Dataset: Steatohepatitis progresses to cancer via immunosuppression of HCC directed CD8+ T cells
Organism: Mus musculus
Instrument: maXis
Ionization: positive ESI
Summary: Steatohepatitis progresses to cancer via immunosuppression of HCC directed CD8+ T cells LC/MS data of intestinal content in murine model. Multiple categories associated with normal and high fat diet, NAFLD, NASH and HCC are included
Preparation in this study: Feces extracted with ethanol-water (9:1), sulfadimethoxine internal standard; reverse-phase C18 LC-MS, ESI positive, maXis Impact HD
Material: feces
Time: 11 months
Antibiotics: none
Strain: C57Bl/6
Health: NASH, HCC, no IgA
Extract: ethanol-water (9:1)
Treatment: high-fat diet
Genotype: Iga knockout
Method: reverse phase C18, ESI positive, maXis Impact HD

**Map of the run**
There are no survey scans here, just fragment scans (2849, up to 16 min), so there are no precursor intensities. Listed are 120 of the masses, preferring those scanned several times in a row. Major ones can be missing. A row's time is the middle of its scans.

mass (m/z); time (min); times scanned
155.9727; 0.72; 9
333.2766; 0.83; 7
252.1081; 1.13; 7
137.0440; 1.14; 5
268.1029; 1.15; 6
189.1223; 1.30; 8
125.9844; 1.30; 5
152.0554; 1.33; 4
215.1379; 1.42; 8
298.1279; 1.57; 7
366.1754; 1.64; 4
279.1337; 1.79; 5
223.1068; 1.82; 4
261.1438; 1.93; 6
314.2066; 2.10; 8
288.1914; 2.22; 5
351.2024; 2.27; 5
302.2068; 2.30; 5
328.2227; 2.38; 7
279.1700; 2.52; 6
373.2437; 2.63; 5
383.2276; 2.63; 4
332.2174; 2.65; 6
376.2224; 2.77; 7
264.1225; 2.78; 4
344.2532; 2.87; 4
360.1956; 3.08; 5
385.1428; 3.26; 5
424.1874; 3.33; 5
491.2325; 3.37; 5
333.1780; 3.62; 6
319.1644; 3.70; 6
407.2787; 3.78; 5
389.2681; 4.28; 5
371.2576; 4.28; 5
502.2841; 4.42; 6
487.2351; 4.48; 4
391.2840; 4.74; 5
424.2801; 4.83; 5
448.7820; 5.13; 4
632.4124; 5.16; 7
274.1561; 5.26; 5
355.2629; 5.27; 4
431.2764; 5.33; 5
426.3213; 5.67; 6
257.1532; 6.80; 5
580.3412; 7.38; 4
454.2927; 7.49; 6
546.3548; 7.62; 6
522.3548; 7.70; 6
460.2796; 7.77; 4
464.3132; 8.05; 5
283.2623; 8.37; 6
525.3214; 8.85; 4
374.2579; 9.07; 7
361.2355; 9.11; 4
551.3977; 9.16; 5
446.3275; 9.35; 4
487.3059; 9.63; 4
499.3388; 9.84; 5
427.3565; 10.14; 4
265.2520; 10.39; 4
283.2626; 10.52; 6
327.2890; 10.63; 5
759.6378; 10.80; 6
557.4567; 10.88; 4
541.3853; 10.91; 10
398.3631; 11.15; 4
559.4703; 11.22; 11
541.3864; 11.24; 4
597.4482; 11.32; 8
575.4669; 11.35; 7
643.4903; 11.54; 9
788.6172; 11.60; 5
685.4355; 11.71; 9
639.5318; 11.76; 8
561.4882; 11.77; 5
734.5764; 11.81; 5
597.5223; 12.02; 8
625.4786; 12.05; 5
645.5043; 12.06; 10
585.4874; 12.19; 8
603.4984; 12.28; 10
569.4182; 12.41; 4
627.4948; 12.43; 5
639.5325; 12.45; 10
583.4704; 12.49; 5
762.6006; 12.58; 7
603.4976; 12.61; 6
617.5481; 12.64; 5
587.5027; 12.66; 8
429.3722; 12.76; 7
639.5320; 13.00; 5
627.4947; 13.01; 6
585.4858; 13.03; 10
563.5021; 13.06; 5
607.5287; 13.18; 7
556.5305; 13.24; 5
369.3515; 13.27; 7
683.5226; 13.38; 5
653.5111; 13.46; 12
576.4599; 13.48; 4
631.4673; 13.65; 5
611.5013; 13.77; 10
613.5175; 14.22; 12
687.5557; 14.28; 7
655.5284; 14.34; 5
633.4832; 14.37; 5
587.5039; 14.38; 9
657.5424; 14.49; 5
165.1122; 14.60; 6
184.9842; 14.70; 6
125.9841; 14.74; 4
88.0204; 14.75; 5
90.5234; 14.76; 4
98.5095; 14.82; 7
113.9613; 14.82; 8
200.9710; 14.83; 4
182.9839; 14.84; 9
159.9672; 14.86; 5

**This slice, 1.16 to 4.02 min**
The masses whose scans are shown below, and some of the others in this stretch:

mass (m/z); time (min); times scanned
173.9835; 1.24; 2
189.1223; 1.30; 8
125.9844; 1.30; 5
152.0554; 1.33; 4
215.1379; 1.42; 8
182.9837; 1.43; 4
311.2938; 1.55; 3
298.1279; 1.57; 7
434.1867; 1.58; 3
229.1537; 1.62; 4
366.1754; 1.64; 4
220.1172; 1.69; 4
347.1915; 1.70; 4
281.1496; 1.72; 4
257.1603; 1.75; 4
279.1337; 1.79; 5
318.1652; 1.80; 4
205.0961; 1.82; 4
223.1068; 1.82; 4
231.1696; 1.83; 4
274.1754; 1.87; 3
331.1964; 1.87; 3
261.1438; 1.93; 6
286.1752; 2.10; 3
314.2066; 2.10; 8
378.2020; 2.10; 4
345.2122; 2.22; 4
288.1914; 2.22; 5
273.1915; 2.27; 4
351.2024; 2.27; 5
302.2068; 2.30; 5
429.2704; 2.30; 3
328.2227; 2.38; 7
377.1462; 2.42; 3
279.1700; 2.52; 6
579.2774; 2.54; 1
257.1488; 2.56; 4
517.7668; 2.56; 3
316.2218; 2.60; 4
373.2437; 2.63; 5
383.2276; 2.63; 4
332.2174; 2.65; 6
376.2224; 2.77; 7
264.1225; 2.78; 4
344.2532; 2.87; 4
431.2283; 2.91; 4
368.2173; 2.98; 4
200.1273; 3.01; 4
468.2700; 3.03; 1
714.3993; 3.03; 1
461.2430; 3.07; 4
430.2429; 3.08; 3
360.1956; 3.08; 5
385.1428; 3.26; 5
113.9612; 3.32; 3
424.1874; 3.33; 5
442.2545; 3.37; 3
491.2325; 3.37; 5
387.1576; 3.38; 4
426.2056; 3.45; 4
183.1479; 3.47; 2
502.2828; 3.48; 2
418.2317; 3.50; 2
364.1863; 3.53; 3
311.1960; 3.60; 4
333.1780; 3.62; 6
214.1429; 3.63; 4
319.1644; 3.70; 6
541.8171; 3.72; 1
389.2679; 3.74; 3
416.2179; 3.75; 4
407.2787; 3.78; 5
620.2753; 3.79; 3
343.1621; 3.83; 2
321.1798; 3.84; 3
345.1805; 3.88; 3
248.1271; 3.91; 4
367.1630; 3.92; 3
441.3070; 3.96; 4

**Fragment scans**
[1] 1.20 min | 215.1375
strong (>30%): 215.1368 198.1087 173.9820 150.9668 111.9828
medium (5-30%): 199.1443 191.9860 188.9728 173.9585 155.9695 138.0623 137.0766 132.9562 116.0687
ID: Ion formula C10H19N2O3+; adduct and structure open. This scan alone may not settle the call. Some main peaks are unassigned, so the spectrum may be mixed.

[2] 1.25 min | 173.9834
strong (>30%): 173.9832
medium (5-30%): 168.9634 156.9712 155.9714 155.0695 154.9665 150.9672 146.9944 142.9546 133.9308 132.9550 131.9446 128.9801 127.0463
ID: Reads as inorganic or metal-containing ion.

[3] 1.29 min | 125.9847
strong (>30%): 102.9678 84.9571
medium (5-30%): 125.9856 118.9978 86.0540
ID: Reads as inorganic or metal-containing ion.

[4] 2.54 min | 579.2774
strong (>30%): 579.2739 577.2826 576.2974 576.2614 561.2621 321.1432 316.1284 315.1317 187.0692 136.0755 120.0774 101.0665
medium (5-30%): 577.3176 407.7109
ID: C26H39N6O9+; most likely C26H38N6O9 as [M+H]+. No structure assigned. This scan alone may not settle the call.
Fragment ions:
  m/z 579.2739 precursor
  m/z 561.2621 C26H37N6O8+ (loss of H2O)
  m/z 321.1432 C16H21N2O5+
  m/z 187.0692 C7H11N2O4+
  m/z 136.0755 C8H10NO+

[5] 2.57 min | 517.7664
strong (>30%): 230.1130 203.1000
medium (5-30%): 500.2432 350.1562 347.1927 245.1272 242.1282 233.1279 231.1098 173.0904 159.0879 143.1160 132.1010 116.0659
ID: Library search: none. No confident formula. Low-mass fragments fit 173.0904 C7H13N2O3+, 132.1010 C6H14NO2+.

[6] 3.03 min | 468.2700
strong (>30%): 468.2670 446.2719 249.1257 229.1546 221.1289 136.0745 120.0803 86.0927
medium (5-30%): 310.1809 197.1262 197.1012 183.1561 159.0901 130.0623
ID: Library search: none. No confident formula. Low-mass fragments fit 159.0901 C10H11N2+, 136.0745 C8H10NO+, 120.0803 C8H10N+.

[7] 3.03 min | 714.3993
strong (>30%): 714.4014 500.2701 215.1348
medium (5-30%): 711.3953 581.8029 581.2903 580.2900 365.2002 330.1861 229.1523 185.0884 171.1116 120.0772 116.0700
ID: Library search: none. No confident formula. Low-mass fragments fit 171.1116 C8H15N2O2+, 116.0700 C5H10NO2+.

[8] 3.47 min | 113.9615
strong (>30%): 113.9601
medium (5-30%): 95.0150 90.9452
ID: Reads as inorganic or metal-containing ion. This scan alone may not settle the call.

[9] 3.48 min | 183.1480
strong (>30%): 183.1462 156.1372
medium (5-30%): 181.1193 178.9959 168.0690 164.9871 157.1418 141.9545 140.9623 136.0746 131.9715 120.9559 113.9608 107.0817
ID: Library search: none. No confident formula. Mass differences fit HCN to 156.1372. Low-mass fragments fit 156.1372 C9H18NO+.

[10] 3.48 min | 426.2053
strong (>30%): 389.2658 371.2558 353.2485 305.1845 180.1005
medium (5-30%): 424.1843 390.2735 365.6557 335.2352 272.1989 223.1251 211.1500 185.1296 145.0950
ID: Ion formula probably C20H32N3O5S+.

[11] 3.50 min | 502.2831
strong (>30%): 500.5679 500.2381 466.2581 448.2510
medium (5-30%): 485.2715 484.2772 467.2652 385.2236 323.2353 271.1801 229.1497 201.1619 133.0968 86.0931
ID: Ion formula probably C25H44NO7S+.

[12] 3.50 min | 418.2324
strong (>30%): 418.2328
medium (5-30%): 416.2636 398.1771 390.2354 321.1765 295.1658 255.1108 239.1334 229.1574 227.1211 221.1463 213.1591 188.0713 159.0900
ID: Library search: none. No confident formula. Mass differences fit CO to 390.2354. Low-mass fragments fit 159.0900 C10H11N2+.

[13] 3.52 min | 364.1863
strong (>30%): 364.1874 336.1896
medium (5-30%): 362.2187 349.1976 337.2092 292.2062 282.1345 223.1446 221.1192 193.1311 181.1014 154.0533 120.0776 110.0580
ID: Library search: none. No confident formula. Mass differences fit CO to 336.1896.

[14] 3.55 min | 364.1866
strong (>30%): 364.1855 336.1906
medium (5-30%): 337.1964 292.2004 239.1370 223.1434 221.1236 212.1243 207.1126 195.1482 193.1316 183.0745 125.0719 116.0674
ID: Ion formula probably C18H26N3O5+. This scan alone may not settle the call.
Fragment ions:
  m/z 364.1855 precursor
  m/z 336.1906 C17H26N3O4+ (loss of CO)
  m/z 292.2004 C16H26N3O2+ (loss of C2O3)
  m/z 239.1370 C12H19N2O3+
  m/z 195.1482 C11H19N2O+
  m/z 193.1316 C11H17N2O+
  m/z 183.0745 C8H11N2O3+

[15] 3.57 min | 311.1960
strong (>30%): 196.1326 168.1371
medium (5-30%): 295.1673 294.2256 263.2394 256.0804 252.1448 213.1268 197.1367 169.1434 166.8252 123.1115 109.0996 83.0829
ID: C16H27N2O4+; most likely C16H26N2O4 as [M+H]+. No structure assigned. Likely class: Carboxylic acids and derivatives.
Fragment ions:
  m/z 196.1326 C11H18NO2+
  m/z 168.1371 C10H18NO+
  m/z 109.0996 C8H13+

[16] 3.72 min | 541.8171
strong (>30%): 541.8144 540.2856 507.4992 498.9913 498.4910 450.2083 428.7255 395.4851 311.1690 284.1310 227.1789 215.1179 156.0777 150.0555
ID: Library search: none. No confident formula.

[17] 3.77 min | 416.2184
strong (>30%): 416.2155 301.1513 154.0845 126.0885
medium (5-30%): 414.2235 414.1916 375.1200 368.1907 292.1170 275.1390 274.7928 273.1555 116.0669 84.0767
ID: Ion formula C22H30N3O5+; adduct and structure open. This scan alone may not settle the call.

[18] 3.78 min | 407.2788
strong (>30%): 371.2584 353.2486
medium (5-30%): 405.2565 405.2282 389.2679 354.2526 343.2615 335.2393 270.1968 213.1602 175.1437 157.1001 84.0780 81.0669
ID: Ion formula C24H39O5+; adduct and structure open.

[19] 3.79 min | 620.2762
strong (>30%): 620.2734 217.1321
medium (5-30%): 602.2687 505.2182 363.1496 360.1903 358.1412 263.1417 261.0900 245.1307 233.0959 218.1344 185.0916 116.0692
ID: Ion formula probably C26H46N5O8S2+.
Fragment ions:
  m/z 620.2734 precursor
  m/z 358.1412 C15H24N3O5S+
  m/z 263.1417 C19H19O+
  m/z 261.0900 C18H13O2+
  m/z 233.0959 C12H15N3S+•
  m/z 217.1321 C13H17N2O+
  m/z 116.0692 C5H10NO2+
Ranked candidates for C26H45N5O8S2 [M+H]+:
  CCC(C)C(NC(=O)C(CCSC)NC(=O)C1CCCN1C(=O)C(CCSC)NC(=O)C(N)CCC(=O)O)C(=O)O (0.14)
  CCC(C)C(NC(=O)C(N)CCSC)C(=O)NC(CCC(=O)O)C(=O)NC(CCSC)C(=O)N1CCCC1C(=O)O (in silico) (0.07)
  none of these (0.79)

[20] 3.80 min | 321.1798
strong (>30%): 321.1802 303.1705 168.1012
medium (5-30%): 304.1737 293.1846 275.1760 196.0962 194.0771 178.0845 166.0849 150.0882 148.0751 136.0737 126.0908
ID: C17H25N2O4+; most likely C17H24N2O4 as [M+H]+. No structure assigned.
Fragment ions:
  m/z 321.1802 precursor
  m/z 293.1846 C16H25N2O3+ (loss of CO)
  m/z 196.0962 C10H14NO3+
  m/z 178.0845 C10H12NO2+
  m/z 168.1012 C9H14NO2+
  m/z 166.0849 C9H12NO2+
  m/z 148.0751 C9H10NO+
  m/z 136.0737 C8H10NO+
  m/z 126.0908 C7H12NO+

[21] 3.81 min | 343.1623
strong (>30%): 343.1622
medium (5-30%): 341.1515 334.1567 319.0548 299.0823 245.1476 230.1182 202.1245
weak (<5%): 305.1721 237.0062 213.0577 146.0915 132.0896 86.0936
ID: Elutes with scan 20, and together they fit one molecule, C17H24N2O4, as [M+H]+ there and [M+Na]+ here. That would make the ion C17H24N2NaO4+.

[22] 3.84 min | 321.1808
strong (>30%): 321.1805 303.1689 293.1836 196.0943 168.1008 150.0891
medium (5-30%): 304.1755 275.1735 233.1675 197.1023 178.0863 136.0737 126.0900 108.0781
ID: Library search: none. No confident formula. Mass differences fit H2O to 303.1689, CO to 293.1836, CH2O2 to 275.1735.

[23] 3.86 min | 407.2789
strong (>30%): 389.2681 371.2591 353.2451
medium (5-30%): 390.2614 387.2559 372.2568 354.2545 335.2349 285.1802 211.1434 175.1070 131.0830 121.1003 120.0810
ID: C24H39O5+; most likely C24H38O5 as [M+H]+. No structure assigned.

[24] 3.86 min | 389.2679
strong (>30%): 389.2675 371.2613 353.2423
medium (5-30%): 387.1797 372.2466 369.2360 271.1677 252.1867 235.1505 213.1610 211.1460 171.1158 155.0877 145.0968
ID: Ion formula C24H37O4+; adduct and structure open.

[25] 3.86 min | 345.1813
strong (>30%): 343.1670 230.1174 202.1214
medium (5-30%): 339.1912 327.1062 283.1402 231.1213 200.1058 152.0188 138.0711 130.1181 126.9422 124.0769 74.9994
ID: Ion formula probably C19H25N2O4+. This scan alone may not settle the call.

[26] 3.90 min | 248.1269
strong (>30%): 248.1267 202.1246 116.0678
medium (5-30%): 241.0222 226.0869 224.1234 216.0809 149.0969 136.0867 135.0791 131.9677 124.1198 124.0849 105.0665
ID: Ion formula C14H18NO3+; adduct and structure open. This scan alone may not settle the call. Some main peaks are unassigned, so the spectrum may be mixed.

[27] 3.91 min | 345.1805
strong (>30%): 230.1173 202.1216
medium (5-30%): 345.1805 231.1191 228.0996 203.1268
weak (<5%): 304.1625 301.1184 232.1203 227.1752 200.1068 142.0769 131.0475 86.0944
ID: Ion formula probably C19H25N2O4+. This scan alone may not settle the call.

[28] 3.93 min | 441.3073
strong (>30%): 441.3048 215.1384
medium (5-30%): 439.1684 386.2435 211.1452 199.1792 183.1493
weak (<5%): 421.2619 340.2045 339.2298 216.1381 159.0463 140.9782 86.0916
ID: Ion formula C22H41N4O5+; adduct and structure open. This scan alone may not settle the call.

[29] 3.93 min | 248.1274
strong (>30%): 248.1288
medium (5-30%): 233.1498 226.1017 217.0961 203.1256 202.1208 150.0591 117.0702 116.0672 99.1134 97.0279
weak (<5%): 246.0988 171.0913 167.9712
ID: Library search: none. No confident formula. Mass differences fit CH2O2 to 202.1208. Low-mass fragments fit 97.0279 C5H5O2+.

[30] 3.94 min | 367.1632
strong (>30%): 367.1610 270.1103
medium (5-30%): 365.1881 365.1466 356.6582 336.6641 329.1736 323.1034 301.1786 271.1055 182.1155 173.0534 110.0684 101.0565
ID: Ion formula probably C19H24N2NaO4+. This scan alone may not settle the call.
Fragment ions:
  m/z 367.1610 precursor
  m/z 271.1055 C15H15N2O3+ (loss of C4H9NaO)
  m/z 270.1103 C16H16NO3+ (loss of C3H8NNaO)
  m/z 182.1155 C10H16NO2+
  m/z 173.0534 C6H9N2O4+

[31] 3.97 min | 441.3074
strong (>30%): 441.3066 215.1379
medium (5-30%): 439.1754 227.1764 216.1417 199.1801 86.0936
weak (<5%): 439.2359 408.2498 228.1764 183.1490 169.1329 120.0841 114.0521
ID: C22H41N4O5+; most likely C22H40N4O5 as [M+H]+. No structure assigned. Likely class: Polypeptides. This scan alone may not settle the call.
Fragment ions:
  m/z 441.3066 precursor
  m/z 215.1379 C10H19N2O3+
Ranked candidates for C22H40N4O5 [M+H]+:
  CCC(C)C(NC(=O)C(N)CC(C)C)C(=O)N1CCCC1C(=O)NC(C(=O)O)C(C)C (in silico) (0.04)
  CC(C)CC(N)C(=O)NC(CC(C)C)C(=O)N1CCCC1C(=O)NC(C(=O)O)C(C)C (in silico) (0.04)
  CCC(C)C(N)C(=O)NC(C(=O)N1CCCC1C(=O)NC(C(=O)O)C(C)C)C(C)CC (in silico) (0.03)
  none of these (0.89)

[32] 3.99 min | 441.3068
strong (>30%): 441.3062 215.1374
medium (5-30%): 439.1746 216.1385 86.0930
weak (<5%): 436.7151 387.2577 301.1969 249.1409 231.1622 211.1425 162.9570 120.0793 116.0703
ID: C22H41N4O5+; most likely C22H40N4O5 as [M+H]+. No structure assigned. Likely class: Polypeptides. This scan alone may not settle the call.
Fragment ions:
  m/z 441.3062 precursor
  m/z 215.1374 C10H19N2O3+
  m/z 120.0793 C8H10N+
Ranked candidates for C22H40N4O5 [M+H]+:
  CCC(C)C(NC(=O)C(N)CC(C)C)C(=O)N1CCCC1C(=O)NC(C(=O)O)C(C)C (in silico) (0.04)
  CC(C)CC(N)C(=O)NC(CC(C)C)C(=O)N1CCCC1C(=O)NC(C(=O)O)C(C)C (in silico) (0.04)
  CCC(C)C(N)C(=O)NC(C(=O)N1CCCC1C(=O)NC(C(=O)O)C(C)C)C(C)CC (in silico) (0.03)
  none of these (0.89)

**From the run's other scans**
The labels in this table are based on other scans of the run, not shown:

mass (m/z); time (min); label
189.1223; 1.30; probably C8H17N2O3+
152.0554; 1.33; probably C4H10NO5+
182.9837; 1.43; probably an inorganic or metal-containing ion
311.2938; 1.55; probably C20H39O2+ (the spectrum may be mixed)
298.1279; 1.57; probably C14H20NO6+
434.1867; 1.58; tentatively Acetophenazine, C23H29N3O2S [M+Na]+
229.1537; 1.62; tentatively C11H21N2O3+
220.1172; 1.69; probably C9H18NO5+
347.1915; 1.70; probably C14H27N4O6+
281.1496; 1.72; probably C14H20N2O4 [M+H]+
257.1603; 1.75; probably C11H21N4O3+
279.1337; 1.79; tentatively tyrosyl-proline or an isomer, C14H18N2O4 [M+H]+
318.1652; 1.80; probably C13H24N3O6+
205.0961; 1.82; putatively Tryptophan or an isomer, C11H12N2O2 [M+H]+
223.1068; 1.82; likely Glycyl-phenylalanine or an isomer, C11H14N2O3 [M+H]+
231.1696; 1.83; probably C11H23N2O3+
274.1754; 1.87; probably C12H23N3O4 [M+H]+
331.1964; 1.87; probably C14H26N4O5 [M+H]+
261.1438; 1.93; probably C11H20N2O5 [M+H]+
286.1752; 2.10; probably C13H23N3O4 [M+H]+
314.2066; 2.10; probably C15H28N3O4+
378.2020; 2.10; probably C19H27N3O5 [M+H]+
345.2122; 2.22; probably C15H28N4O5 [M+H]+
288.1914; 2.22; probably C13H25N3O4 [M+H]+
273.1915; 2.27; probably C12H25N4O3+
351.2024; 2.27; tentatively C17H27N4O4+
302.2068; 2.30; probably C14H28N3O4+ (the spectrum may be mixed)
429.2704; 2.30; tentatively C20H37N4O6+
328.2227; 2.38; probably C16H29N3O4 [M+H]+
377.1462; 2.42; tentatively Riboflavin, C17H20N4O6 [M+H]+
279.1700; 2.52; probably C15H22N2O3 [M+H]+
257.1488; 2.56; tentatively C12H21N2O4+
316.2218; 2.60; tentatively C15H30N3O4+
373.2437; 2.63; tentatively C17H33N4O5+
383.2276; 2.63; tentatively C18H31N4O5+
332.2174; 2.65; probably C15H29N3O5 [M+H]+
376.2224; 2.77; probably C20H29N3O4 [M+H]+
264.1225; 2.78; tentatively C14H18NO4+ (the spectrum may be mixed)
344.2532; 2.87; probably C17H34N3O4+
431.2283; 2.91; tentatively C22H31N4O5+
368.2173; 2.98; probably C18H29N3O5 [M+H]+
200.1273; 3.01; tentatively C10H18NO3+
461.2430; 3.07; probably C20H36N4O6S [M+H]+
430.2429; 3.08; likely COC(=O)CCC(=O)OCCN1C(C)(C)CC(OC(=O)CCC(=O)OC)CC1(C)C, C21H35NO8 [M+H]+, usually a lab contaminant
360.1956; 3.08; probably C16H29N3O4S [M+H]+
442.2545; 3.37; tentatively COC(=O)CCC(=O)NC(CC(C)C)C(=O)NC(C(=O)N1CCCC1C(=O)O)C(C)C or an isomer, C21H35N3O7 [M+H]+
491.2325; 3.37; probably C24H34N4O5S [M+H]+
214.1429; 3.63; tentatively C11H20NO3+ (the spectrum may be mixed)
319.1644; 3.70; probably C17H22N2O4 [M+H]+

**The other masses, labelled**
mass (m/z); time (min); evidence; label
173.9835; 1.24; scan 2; probably an inorganic or metal-containing ion
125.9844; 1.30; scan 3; probably an inorganic or metal-containing ion
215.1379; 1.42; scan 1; probably C10H19N2O3+ (the spectrum may be mixed)
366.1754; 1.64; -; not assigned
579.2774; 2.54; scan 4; probably C26H38N6O9 [M+H]+
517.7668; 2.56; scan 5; not assigned
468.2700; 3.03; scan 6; not assigned
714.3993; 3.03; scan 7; not assigned
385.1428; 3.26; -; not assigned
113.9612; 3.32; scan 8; probably an inorganic or metal-containing ion
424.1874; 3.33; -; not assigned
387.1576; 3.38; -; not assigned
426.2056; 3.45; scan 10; tentatively C20H32N3O5S+
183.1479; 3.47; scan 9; not assigned
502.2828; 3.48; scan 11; tentatively C25H44NO7S+
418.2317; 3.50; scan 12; not assigned
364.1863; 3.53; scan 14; tentatively C18H26N3O5+
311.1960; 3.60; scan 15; probably C16H26N2O4 [M+H]+
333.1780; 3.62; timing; probably [M+Na]+ of the molecule that gives 311.1960 (C16H26N2O4)
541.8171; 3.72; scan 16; not assigned
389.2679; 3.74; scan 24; probably C24H37O4+
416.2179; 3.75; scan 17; probably C22H30N3O5+
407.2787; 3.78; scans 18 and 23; probably C24H38O5 [M+H]+
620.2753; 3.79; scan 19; tentatively C26H46N5O8S2+
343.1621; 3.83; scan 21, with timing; probably [M+Na]+ of the molecule that gives 321.1798 (C17H24N2O4)
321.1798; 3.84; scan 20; probably C17H24N2O4 [M+H]+
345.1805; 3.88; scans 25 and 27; tentatively C19H25N2O4+
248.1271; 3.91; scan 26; probably C14H18NO3+ (the spectrum may be mixed)
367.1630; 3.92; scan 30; tentatively C19H24N2NaO4+
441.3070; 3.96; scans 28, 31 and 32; probably C22H40N4O5 [M+H]+

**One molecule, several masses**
- At 3.60 min, 2 masses probably come from one molecule, C16H26N2O4: 311.1960 [M+H]+ and 333.1780 [M+Na]+.
- At 3.84 min, 2 masses probably come from one molecule, C17H24N2O4: 321.1798 [M+H]+ and 343.1621 [M+Na]+.